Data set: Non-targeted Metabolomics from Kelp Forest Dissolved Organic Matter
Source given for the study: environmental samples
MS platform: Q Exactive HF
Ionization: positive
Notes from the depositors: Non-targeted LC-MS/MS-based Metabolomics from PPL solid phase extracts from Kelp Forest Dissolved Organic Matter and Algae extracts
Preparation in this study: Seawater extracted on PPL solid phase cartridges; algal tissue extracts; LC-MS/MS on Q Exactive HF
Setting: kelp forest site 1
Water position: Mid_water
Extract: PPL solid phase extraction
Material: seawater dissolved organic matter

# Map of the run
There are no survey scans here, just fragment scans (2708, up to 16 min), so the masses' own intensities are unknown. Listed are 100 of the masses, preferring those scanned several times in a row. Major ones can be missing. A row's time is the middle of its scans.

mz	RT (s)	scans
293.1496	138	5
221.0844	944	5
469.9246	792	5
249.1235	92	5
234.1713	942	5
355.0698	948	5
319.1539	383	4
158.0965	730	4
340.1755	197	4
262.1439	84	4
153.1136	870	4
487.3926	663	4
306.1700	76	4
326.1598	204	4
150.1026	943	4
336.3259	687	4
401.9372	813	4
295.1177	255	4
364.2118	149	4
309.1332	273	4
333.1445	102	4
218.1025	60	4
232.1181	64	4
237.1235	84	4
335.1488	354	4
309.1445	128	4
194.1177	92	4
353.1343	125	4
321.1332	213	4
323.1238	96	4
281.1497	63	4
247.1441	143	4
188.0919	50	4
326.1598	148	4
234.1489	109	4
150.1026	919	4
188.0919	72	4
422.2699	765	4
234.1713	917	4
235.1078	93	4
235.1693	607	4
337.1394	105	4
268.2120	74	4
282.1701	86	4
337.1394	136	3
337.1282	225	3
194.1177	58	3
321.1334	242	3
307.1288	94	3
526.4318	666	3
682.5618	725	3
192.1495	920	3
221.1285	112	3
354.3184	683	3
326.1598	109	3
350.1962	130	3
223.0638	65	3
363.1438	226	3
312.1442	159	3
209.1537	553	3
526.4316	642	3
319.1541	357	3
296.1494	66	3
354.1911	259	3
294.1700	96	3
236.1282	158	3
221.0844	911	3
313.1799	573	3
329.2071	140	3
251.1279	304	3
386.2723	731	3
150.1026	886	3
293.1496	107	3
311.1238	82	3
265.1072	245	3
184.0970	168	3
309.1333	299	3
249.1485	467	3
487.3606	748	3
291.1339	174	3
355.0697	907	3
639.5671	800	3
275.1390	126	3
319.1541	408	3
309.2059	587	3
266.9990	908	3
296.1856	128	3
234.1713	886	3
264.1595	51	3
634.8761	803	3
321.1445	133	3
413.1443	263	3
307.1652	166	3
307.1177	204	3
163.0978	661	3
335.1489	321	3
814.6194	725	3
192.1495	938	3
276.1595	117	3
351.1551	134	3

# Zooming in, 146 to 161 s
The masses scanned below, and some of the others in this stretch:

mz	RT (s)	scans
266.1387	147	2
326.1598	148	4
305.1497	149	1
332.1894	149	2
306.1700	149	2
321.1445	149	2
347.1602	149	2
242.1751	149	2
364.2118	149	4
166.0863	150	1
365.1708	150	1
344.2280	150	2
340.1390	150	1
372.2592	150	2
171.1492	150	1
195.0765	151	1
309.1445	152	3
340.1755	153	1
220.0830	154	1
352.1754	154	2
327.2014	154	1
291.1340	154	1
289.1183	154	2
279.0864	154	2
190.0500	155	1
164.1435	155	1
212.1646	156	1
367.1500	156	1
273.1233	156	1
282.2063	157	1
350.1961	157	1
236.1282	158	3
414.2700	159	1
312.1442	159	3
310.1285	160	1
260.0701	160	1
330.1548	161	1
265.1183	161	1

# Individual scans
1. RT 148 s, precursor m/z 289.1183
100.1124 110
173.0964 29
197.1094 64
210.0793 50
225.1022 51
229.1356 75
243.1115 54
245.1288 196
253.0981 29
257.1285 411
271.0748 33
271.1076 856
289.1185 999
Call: Composition C15H17N2O4+; not identified further. Estimated probability 0.99.
Annotated peaks: 225.1022 C14H13N2O+ loss of CH2O2 + H2O | 245.1288 C14H17N2O2+ loss of CO2 | 271.1076 C15H15N2O3+ loss of H2O | 289.1185 C15H17N2O4+ precursor

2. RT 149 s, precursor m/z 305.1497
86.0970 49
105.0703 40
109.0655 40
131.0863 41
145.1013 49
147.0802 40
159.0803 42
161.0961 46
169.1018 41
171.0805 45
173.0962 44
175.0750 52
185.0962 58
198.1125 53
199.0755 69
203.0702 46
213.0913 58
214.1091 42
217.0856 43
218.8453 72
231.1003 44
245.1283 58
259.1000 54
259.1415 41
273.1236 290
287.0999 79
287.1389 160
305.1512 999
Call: Ion C16H21N2O4+, likely [M+H]+ of C16H20N2O4; structure open. Estimated probability 0.76.
Chance of each structure for C16H20N2O4 [M+H]+: 0.13 Tomaymycin, CC=C1CC2C(OC)Nc3cc(O)c(OC)cc3C(=O)N2C1 | 0.87 none of these
Annotated peaks: 86.0970 C5H12N+ | 105.0703 C8H9+ | 109.0655 C7H9O+ | 131.0863 C10H11+ | 145.1013 C11H13+ | 147.0802 C10H11O+ | 159.0803 C11H11O+ | 161.0961 C11H13O+ | 169.1018 C13H13+ | 171.0805 C12H11O+ | 173.0962 C12H13O+ | 175.0750 C11H11O2+ | 185.0962 C13H13O+ | 198.1125 C10H16NO3+ | 199.0755 C13H11O2+ | 203.0702 C12H11O3+ | 213.0913 C14H13O2+ loss of C2H8N2O2 | 217.0856 C13H13O3+ loss of C3H8N2O | 245.1283 C14H17N2O2+ loss of C2H4O2 | 273.1236 C15H17N2O3+ loss of CH4O | 287.1389 C16H19N2O3+ loss of H2O | 305.1512 C16H21N2O4+ precursor

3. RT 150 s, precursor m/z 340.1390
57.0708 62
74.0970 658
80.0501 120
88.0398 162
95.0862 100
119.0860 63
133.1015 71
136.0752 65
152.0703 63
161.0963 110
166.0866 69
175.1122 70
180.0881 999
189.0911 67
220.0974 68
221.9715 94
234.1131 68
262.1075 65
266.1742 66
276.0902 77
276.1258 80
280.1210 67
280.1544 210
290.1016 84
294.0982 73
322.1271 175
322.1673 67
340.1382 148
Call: Ion C16H22NO7+, likely [M+H]+ of C16H21NO7; structure open. Estimated probability 0.79.
Annotated peaks: 57.0708 C4H9+ | 74.0970 C4H12N+ | 80.0501 C5H6N+ | 88.0398 C3H6NO2+ | 95.0862 C7H11+ | 119.0860 C9H11+ | 133.1015 C10H13+ | 136.0752 C8H10NO+ | 152.0703 C8H10NO2+ | 161.0963 C11H13O+ | 166.0866 C9H12NO2+ | 175.1122 C12H15O+ | 189.0911 C12H13O2+ | 220.0974 C12H14NO3+ | 234.1131 C13H16NO3+ | 262.1075 C14H16NO4+ loss of C2H6O3 | 294.0982 C14H16NO6+ loss of C2H6O | 340.1382 C16H22NO7+ precursor

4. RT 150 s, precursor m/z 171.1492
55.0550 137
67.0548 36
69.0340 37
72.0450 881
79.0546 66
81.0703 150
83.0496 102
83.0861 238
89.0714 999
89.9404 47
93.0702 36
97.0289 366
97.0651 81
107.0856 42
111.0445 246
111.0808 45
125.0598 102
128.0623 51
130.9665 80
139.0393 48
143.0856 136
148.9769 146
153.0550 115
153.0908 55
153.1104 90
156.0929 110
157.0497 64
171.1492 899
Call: Ion C9H19N2O+, likely [M+H]+ of C9H18N2O; structure open. Estimated probability 0.95.
Chance of each structure for C9H18N2O [M+H]+: 0.10 3-Cyclohexyl-1,1-dimethylurea, CN(C)C(=O)NC1CCCCC1 | 0.90 none of these
Annotated peaks: 55.0550 C4H7+ | 72.0450 C3H6NO+ loss of C6H13N | 79.0546 C6H7+ | 81.0703 C6H9+ loss of C3H10N2O | 83.0496 C5H7O+ loss of C4H12N2 | 83.0861 C6H11+ loss of C3H8N2O | 89.0714 C3H9N2O+ loss of C6H10 | 97.0651 C6H9O+ loss of C3H10N2 | 107.0856 C8H11+ | 111.0808 C7H11O+ loss of C2H8N2 | 171.1492 C9H19N2O+ precursor

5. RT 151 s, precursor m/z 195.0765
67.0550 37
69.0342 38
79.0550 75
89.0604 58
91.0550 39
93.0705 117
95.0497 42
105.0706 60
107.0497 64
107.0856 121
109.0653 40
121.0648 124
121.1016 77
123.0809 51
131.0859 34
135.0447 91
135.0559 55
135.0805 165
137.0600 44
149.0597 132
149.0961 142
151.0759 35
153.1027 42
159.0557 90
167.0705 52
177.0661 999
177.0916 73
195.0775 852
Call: Ion C9H11N2O3+, likely [M+H]+ of C9H10N2O3; structure open. Estimated probability 0.87.
Annotated peaks: 79.0550 C6H7+ | 93.0705 C7H9+ | 95.0497 C6H7O+ | 105.0706 C8H9+ loss of CH2N2O3 | 107.0497 C7H7O+ loss of C2H4N2O2 | 107.0856 C8H11+ loss of CN2O3 | 121.0648 C8H9O+ loss of CH2N2O2 | 123.0809 C8H11O+ loss of CN2O2 | 135.0447 C8H7O2+ loss of CH4N2O | 135.0559 C7H7N2O+ loss of C2H4O2 | 137.0600 C8H9O2+ loss of CH2N2O | 159.0557 C9H7N2O+ loss of 2 H2O | 177.0661 C9H9N2O2+ loss of H2O | 195.0775 C9H11N2O3+ precursor

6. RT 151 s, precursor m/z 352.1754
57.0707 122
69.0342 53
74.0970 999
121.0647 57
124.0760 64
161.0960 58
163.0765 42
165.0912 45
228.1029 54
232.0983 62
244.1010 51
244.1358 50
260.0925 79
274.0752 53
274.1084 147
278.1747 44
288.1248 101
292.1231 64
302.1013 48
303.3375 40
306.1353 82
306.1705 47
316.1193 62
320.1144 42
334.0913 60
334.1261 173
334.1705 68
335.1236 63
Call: Composition C18H26NO6+; not identified further. Estimated probability 0.93.
Chance of each structure for C18H25NO6 [M+H]+: 0.06 Senecionine N-oxide, CC=C1CC(C)C(C)(O)C(=O)OCC2=CC[N+]3([O-])CCC(OC1=O)C23 | 0.04 Angularine, C=C1CC(=CC)C(=O)OC2CCN3CC(O)C(COC(=O)C1(C)O)C23 | 0.90 none of these
Annotated peaks: 57.0707 C4H9+ | 69.0342 C4H5O+ | 74.0970 C4H12N+ | 121.0647 C8H9O+ | 124.0760 C7H10NO+ | 161.0960 C11H13O+ | 163.0765 C10H11O2+ | 165.0912 C10H13O2+ | 232.0983 C13H14NO3+ | 274.1084 C15H16NO4+ | 278.1747 C16H24NO3+ loss of C2H2O3 | 306.1353 C16H20NO5+ loss of C2H6O | 306.1705 C17H24NO4+ loss of CH2O2

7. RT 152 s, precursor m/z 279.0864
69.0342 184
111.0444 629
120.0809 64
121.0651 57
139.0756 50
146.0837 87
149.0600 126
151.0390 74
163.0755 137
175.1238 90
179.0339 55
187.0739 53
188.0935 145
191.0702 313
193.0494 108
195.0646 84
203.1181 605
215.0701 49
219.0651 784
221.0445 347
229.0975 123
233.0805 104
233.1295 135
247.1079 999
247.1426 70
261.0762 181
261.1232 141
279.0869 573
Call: Composition C14H15O6+; not identified further. Estimated probability 0.99.
Annotated peaks: 69.0342 C4H5O+ | 111.0444 C6H7O2+ | 121.0651 C8H9O+ | 139.0756 C8H11O2+ | 149.0600 C9H9O2+ | 151.0390 C8H7O3+ | 163.0755 C10H11O2+ | 179.0339 C9H7O4+ | 191.0702 C11H11O3+ loss of C3H4O3 | 193.0494 C10H9O4+ loss of C4H6O2 | 215.0701 C13H11O3+ loss of CH2O2 + H2O | 219.0651 C12H11O4+ loss of C2H4O2 | 221.0445 C11H9O5+ loss of C3H6O | 233.0805 C13H13O4+ loss of CH2O2 | 261.0762 C14H13O5+ loss of H2O | 279.0869 C14H15O6+ precursor

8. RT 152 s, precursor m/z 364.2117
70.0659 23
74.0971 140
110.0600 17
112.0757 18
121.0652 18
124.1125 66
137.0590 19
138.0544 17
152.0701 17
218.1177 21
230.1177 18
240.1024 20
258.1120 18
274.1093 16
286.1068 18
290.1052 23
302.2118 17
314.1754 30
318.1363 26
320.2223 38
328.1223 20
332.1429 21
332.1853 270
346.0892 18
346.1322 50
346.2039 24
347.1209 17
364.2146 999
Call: Composition C20H30NO5+; not identified further. Estimated probability 0.97.
Annotated peaks: 70.0659 C4H8N+ | 74.0971 C4H12N+ | 110.0600 C6H8NO+ | 112.0757 C6H10NO+ | 121.0652 C8H9O+ | 124.1125 C8H14N+ | 138.0544 C7H8NO2+ | 152.0701 C8H10NO2+ | 218.1177 C13H16NO2+ | 230.1177 C14H16NO2+ | 302.2118 C19H28NO2+ loss of CH2O3 | 314.1754 C19H24NO3+ | 320.2223 C19H30NO3+ loss of CO2 | 332.1853 C19H26NO4+ loss of CH4O | 364.2146 C20H30NO5+ precursor

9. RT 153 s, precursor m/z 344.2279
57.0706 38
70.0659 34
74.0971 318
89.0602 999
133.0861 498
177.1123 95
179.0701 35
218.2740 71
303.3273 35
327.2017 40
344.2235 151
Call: Composition C14H34NO8+; not identified further. Estimated probability 1.00. Likely class: Organooxygen compounds.
Annotated peaks: 89.0602 C4H9O2+ | 133.0861 C6H13O3+ | 177.1123 C8H17O4+

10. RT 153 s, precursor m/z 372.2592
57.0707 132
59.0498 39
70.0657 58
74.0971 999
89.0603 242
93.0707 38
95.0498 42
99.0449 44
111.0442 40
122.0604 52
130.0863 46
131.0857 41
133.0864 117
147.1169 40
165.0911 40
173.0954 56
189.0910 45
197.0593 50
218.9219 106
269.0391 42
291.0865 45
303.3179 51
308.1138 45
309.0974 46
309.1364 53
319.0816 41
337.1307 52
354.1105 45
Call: Composition C16H38NO8+; not identified further. This scan alone may not settle the call. Estimated probability 0.95.
Annotated peaks: 57.0707 C4H9+ | 89.0603 C4H9O2+ | 95.0498 C6H7O+ | 99.0449 C5H7O2+ | 131.0857 C10H11+ | 133.0864 C6H13O3+ | 147.1169 C11H15+ | 189.0910 C12H13O2+

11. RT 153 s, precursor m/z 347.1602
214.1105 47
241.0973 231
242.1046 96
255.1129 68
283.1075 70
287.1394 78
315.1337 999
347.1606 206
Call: Tentatively COc1cc(-c2nc3c(n2O)C(=O)CC(C)(C)C3)cc(OC)c1OC or a related isomer (C18H22N2O5, [M+H]+). Estimated probability 0.52.
Annotated peaks: 241.0973 C14H13N2O2+ | 255.1129 C15H15N2O2+ loss of C3H8O3 | 283.1075 C16H15N2O3+ | 287.1394 C16H19N2O3+ loss of C2H4O2 | 315.1337 C17H19N2O4+ loss of CH4O | 347.1606 C18H23N2O5+ precursor

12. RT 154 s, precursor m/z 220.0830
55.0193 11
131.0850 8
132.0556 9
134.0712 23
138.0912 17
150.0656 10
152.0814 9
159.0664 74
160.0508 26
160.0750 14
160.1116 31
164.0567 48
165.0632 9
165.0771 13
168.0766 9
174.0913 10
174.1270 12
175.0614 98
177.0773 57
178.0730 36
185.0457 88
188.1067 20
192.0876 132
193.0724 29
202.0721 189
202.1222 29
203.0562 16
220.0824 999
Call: C9H9N5O2, [M+H]+, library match (level 2). SMILES CCC(=O)c1cnc2[nH]c(N)nc(=O)c2n1.
Annotated peaks: 132.0556 C7H6N3+ loss of C2H4N2O2 | 134.0712 C7H8N3+ loss of C2H2N2O2 | 150.0656 C7H8N3O+ loss of C2H2N2O | 152.0814 C7H10N3O+ loss of C2N2O | 159.0664 C8H7N4+ loss of CH3NO2 | 160.0508 C8H6N3O+ loss of CH4N2O | 164.0567 C6H6N5O+ (piece *c1cnc2[nH]c(N)nc(=O)c2n1) | 165.0771 C7H9N4O+ loss of C2HNO | 175.0614 C8H7N4O+ loss of CH3NO | 177.0773 C8H9N4O+ loss of HNCO | 178.0730 C7H8N5O+ loss of C2H2O | 185.0457 C9H5N4O+ loss of H2O + NH3 | 192.0876 C8H10N5O+ loss of CO | 193.0724 C8H9N4O2+ loss of HCN | 202.0721 C9H8N5O+ loss of H2O | 203.0562 C9H7N4O2+ loss of NH3 | 220.0824 C9H10N5O2+ precursor

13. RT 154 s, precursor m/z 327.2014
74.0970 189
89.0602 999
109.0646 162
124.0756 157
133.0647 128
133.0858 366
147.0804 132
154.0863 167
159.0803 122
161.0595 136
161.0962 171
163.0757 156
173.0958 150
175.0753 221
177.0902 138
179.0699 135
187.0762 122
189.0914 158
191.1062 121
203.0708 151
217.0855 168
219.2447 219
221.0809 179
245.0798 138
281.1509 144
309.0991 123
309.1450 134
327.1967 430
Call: Tentatively heptaethylene glycol, OCCOCCOCCOCCOCCOCCOCCO (C14H30O8, [M+H]+). Estimated probability 0.62.
Chance of each structure for C14H30O8 [M+H]+: 0.62 heptaethylene glycol, OCCOCCOCCOCCOCCOCCOCCO | 0.03 CCOC(O)COCCOCCOCCOCCOCCO | 0.35 none of these
Annotated peaks: 89.0602 C4H9O2+ | 109.0646 C7H9O+ | 133.0647 C9H9O+ | 133.0858 C6H13O3+ | 147.0804 C10H11O+ | 159.0803 C11H11O+ | 161.0595 C10H9O2+ | 161.0962 C11H13O+ | 163.0757 C10H11O2+ | 173.0958 C12H13O+ | 175.0753 C11H11O2+ | 179.0699 C10H11O3+

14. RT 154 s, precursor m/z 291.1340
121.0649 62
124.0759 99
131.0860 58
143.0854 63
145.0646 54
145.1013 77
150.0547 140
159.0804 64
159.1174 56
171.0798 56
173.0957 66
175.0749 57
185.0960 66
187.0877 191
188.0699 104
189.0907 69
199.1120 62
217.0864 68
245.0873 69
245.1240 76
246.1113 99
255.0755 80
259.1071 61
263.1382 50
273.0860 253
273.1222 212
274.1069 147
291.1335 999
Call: Best ion formula, uncertain: C15H19N2O4+. This scan alone may not settle the call. Estimated probability 0.81.
Annotated peaks: 121.0649 C8H9O+ | 124.0759 C7H10NO+ | 131.0860 C10H11+ | 143.0854 C11H11+ | 145.0646 C10H9O+ | 145.1013 C11H13+ | 150.0547 C8H8NO2+ | 159.0804 C11H11O+ | 159.1174 C12H15+ | 171.0798 C12H11O+ | 173.0957 C12H13O+ | 175.0749 C11H11O2+ | 185.0960 C13H13O+ | 187.0877 C11H11N2O+ | 189.0907 C12H13O2+ | 199.1120 C14H15O+ loss of CH4N2O3 | 217.0864 C13H13O3+ loss of C2H6N2O | 291.1335 C15H19N2O4+ precursor

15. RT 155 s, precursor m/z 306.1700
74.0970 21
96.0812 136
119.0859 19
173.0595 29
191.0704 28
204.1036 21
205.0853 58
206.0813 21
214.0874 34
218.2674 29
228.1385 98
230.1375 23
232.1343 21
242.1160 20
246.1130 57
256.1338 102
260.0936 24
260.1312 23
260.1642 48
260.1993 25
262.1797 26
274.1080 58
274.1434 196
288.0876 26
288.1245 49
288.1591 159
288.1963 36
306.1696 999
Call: Ion C17H24NO4+, likely [M+H]+ of C17H23NO4; structure open. Estimated probability 0.85.
Annotated peaks: 74.0970 C4H12N+ | 96.0812 C6H10N+ | 119.0859 C9H11+ | 173.0595 C11H9O2+ | 191.0704 C11H11O3+ | 206.0813 C11H12NO3+ | 228.1385 C15H18NO+ loss of C2H6O3 | 232.1343 C14H18NO2+ loss of C3H6O2 | 246.1130 C14H16NO3+ loss of C3H8O | 256.1338 C16H18NO2+ | 260.1642 C16H22NO2+ loss of CH2O2 | 262.1797 C16H24NO2+ loss of CO2 | 274.1434 C16H20NO3+ loss of CH4O | 288.1591 C17H22NO3+ loss of H2O | 306.1696 C17H24NO4+ precursor

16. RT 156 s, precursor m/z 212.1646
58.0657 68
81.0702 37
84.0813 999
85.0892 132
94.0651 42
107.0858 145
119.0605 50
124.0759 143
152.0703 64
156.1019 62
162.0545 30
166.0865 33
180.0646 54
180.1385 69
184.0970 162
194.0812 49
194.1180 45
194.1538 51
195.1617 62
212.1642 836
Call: Composition C12H22NO2+; not identified further. Estimated probability 0.99.
Annotated peaks: 58.0657 C3H8N+ | 84.0813 C5H10N+ | 94.0651 C6H8N+ | 107.0858 C8H11+ | 124.0759 C7H10NO+ loss of C5H12O | 156.1019 C8H14NO2+ loss of C4H8 | 180.1385 C11H18NO+ loss of CH4O | 194.1538 C12H20NO+ loss of H2O | 212.1642 C12H22NO2+ precursor

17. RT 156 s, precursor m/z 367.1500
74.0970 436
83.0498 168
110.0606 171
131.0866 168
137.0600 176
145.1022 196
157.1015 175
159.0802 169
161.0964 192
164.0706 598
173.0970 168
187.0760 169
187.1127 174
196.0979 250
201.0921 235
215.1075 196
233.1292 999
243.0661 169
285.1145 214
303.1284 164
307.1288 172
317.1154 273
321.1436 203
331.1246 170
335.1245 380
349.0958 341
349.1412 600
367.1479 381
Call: Best ion formula, uncertain: C17H23N2O7+. This scan alone may not settle the call. Estimated probability 0.80.
Annotated peaks: 74.0970 C4H12N+ | 83.0498 C5H7O+ | 110.0606 C6H8NO+ | 131.0866 C10H11+ | 137.0600 C8H9O2+ | 145.1022 C11H13+ | 157.1015 C12H13+ | 159.0802 C11H11O+ | 161.0964 C11H13O+ | 164.0706 C9H10NO2+ | 173.0970 C12H13O+ | 187.0760 C12H11O2+ | 187.1127 C13H15O+ | 196.0979 C10H14NO3+ | 201.0921 C13H13O2+ | 215.1075 C14H15O2+ | 233.1292 C13H17N2O2+ | 243.0661 C14H11O4+ | 307.1288 C15H19N2O5+ loss of C2H4O2 | 335.1245 C16H19N2O6+ loss of CH4O | 349.1412 C17H21N2O6+ loss of H2O | 367.1479 C17H23N2O7+ precursor

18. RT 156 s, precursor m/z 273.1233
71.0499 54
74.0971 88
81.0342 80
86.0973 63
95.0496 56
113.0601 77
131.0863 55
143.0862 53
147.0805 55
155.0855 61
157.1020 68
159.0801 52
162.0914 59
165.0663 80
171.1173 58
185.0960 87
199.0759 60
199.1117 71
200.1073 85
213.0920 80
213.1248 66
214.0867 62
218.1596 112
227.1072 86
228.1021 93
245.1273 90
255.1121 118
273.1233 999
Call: Best ion formula, uncertain: C15H17N2O3+. Estimated probability 0.70.
Annotated peaks: 71.0499 C4H7O+ | 81.0342 C5H5O+ | 86.0973 C5H12N+ | 95.0496 C6H7O+ | 113.0601 C6H9O2+ | 131.0863 C10H11+ | 143.0862 C11H11+ | 147.0805 C10H11O+ | 155.0855 C12H11+ | 157.1020 C12H13+ | 159.0801 C11H11O+ | 162.0914 C10H12NO+ | 165.0663 C8H9N2O2+ | 171.1173 C13H15+ | 185.0960 C13H13O+ loss of C2H4N2O2 | 199.0759 C13H11O2+ loss of C2H6N2O | 199.1117 C14H15O+ loss of CH2N2O2 | 200.1073 C13H14NO+ loss of C2H3NO2 | 213.0920 C14H13O2+ loss of CH4N2O | 214.0867 C13H12NO2+ loss of C2H5NO | 228.1021 C14H14NO2+ loss of CH3NO | 273.1233 C15H17N2O3+ precursor

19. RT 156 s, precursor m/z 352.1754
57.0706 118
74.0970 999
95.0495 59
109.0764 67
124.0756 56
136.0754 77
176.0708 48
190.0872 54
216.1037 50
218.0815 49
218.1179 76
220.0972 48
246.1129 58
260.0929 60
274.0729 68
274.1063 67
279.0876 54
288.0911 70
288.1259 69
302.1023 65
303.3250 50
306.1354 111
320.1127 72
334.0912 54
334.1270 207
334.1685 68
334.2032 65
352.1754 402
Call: Best ion formula, uncertain: C18H26NO6+. Estimated probability 0.85.
Chance of each structure for C18H25NO6 [M+H]+: 0.11 Retrorsine, CC=C1CC(C)C(O)(CO)C(=O)OCC2=CCN3CCC(OC1=O)C23 | 0.08 Anacrotine, CC=C1CC(C)C(C)(O)C(=O)OCC2=CCN3CC(O)C(OC1=O)C23 | 0.04 Senecionine N-oxide, CC=C1CC(C)C(C)(O)C(=O)OCC2=CC[N+]3([O-])CCC(OC1=O)C23 | 0.04 CCCN1c2cc(OC)c(OC)cc2C(O)=C(CC(=O)OCC)C1O | 0.73 none of these
Annotated peaks: 57.0706 C4H9+ | 74.0970 C4H12N+ | 95.0495 C6H7O+ | 124.0756 C7H10NO+ | 136.0754 C8H10NO+ | 176.0708 C10H10NO2+ | 190.0872 C11H12NO2+ | 218.0815 C12H12NO3+ | 218.1179 C13H16NO2+ | 220.0972 C12H14NO3+ | 246.1129 C14H16NO3+ | 279.0876 C14H15O6+ loss of C4H11N | 352.1754 C18H26NO6+ precursor

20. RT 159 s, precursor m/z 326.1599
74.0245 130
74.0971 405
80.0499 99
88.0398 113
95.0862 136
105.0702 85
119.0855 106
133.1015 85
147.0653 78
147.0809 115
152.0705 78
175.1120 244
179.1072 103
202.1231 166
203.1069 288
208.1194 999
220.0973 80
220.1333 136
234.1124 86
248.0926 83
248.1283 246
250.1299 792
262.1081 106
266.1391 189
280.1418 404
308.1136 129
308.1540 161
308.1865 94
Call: Ion C16H24NO6+, likely [M+H]+ of C16H23NO6; structure open. Estimated probability 0.90.
Annotated peaks: 74.0245 C2H4NO2+ | 74.0971 C4H12N+ | 80.0499 C5H6N+ | 88.0398 C3H6NO2+ | 95.0862 C7H11+ | 105.0702 C8H9+ | 119.0855 C9H11+ | 133.1015 C10H13+ | 147.0653 C6H11O4+ | 147.0809 C10H11O+ | 152.0705 C8H10NO2+ | 175.1120 C12H15O+ | 179.1072 C11H15O2+ | 202.1231 C13H16NO+ | 203.1069 C13H15O2+ | 220.0973 C12H14NO3+ | 220.1333 C13H18NO2+ | 234.1124 C13H16NO3+ loss of C3H8O3 | 248.0926 C13H14NO4+ | 248.1283 C14H18NO3+ loss of C2H6O3 | 250.1299 C10H20NO6+ loss of C6H4 | 262.1081 C14H16NO4+ | 266.1391 C14H20NO4+ loss of C2H4O2

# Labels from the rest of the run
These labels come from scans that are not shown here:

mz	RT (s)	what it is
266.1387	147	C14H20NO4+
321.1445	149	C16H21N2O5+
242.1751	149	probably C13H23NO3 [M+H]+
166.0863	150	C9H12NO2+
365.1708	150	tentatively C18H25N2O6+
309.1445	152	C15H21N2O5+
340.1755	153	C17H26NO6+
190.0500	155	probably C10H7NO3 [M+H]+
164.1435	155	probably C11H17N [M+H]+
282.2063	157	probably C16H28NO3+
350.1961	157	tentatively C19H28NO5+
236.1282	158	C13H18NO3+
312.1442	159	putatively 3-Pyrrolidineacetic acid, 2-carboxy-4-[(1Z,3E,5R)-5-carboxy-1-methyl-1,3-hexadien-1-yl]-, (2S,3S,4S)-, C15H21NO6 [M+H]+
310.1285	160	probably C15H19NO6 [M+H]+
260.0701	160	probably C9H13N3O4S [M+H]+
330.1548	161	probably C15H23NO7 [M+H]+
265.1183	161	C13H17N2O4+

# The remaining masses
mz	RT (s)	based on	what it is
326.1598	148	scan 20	probably C16H23NO6 [M+H]+
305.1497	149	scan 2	probably C16H20N2O4 [M+H]+
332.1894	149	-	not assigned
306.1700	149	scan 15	probably C17H23NO4 [M+H]+
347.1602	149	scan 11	tentatively COc1cc(-c2nc3c(n2O)C(=O)CC(C)(C)C3)cc(OC)c1OC or an isomer, C18H22N2O5 [M+H]+
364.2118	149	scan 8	C20H30NO5+
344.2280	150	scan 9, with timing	probably [M+NH4]+ of the molecule that gives 327.2014 (tentatively heptaethylene glycol), usually a lab contaminant
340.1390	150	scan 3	probably C16H21NO7 [M+H]+
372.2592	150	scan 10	probably C16H38NO8+, in a PEG-type series, so probably a contaminant
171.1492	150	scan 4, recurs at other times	probably C9H18N2O [M+H]+ (perhaps background, or a peak's tail)
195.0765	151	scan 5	probably C9H10N2O3 [M+H]+
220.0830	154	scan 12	putatively CCC(=O)c1cnc2[nH]c(N)nc(=O)c2n1, C9H9N5O2 [M+H]+
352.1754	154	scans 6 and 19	C18H26NO6+
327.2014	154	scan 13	tentatively heptaethylene glycol, C14H30O8 [M+H]+, usually a lab contaminant
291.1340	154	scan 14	tentatively C15H19N2O4+
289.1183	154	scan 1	C15H17N2O4+
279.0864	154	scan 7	C14H15O6+
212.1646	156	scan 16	C12H22NO2+
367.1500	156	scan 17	tentatively C17H23N2O7+
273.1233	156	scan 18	tentatively C15H17N2O3+
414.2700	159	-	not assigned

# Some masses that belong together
- At 154 s, 2 masses probably come from one molecule, tentatively heptaethylene glycol (C14H30O8), usually a lab contaminant: 327.2014 [M+H]+ and 344.2280 [M+NH4]+.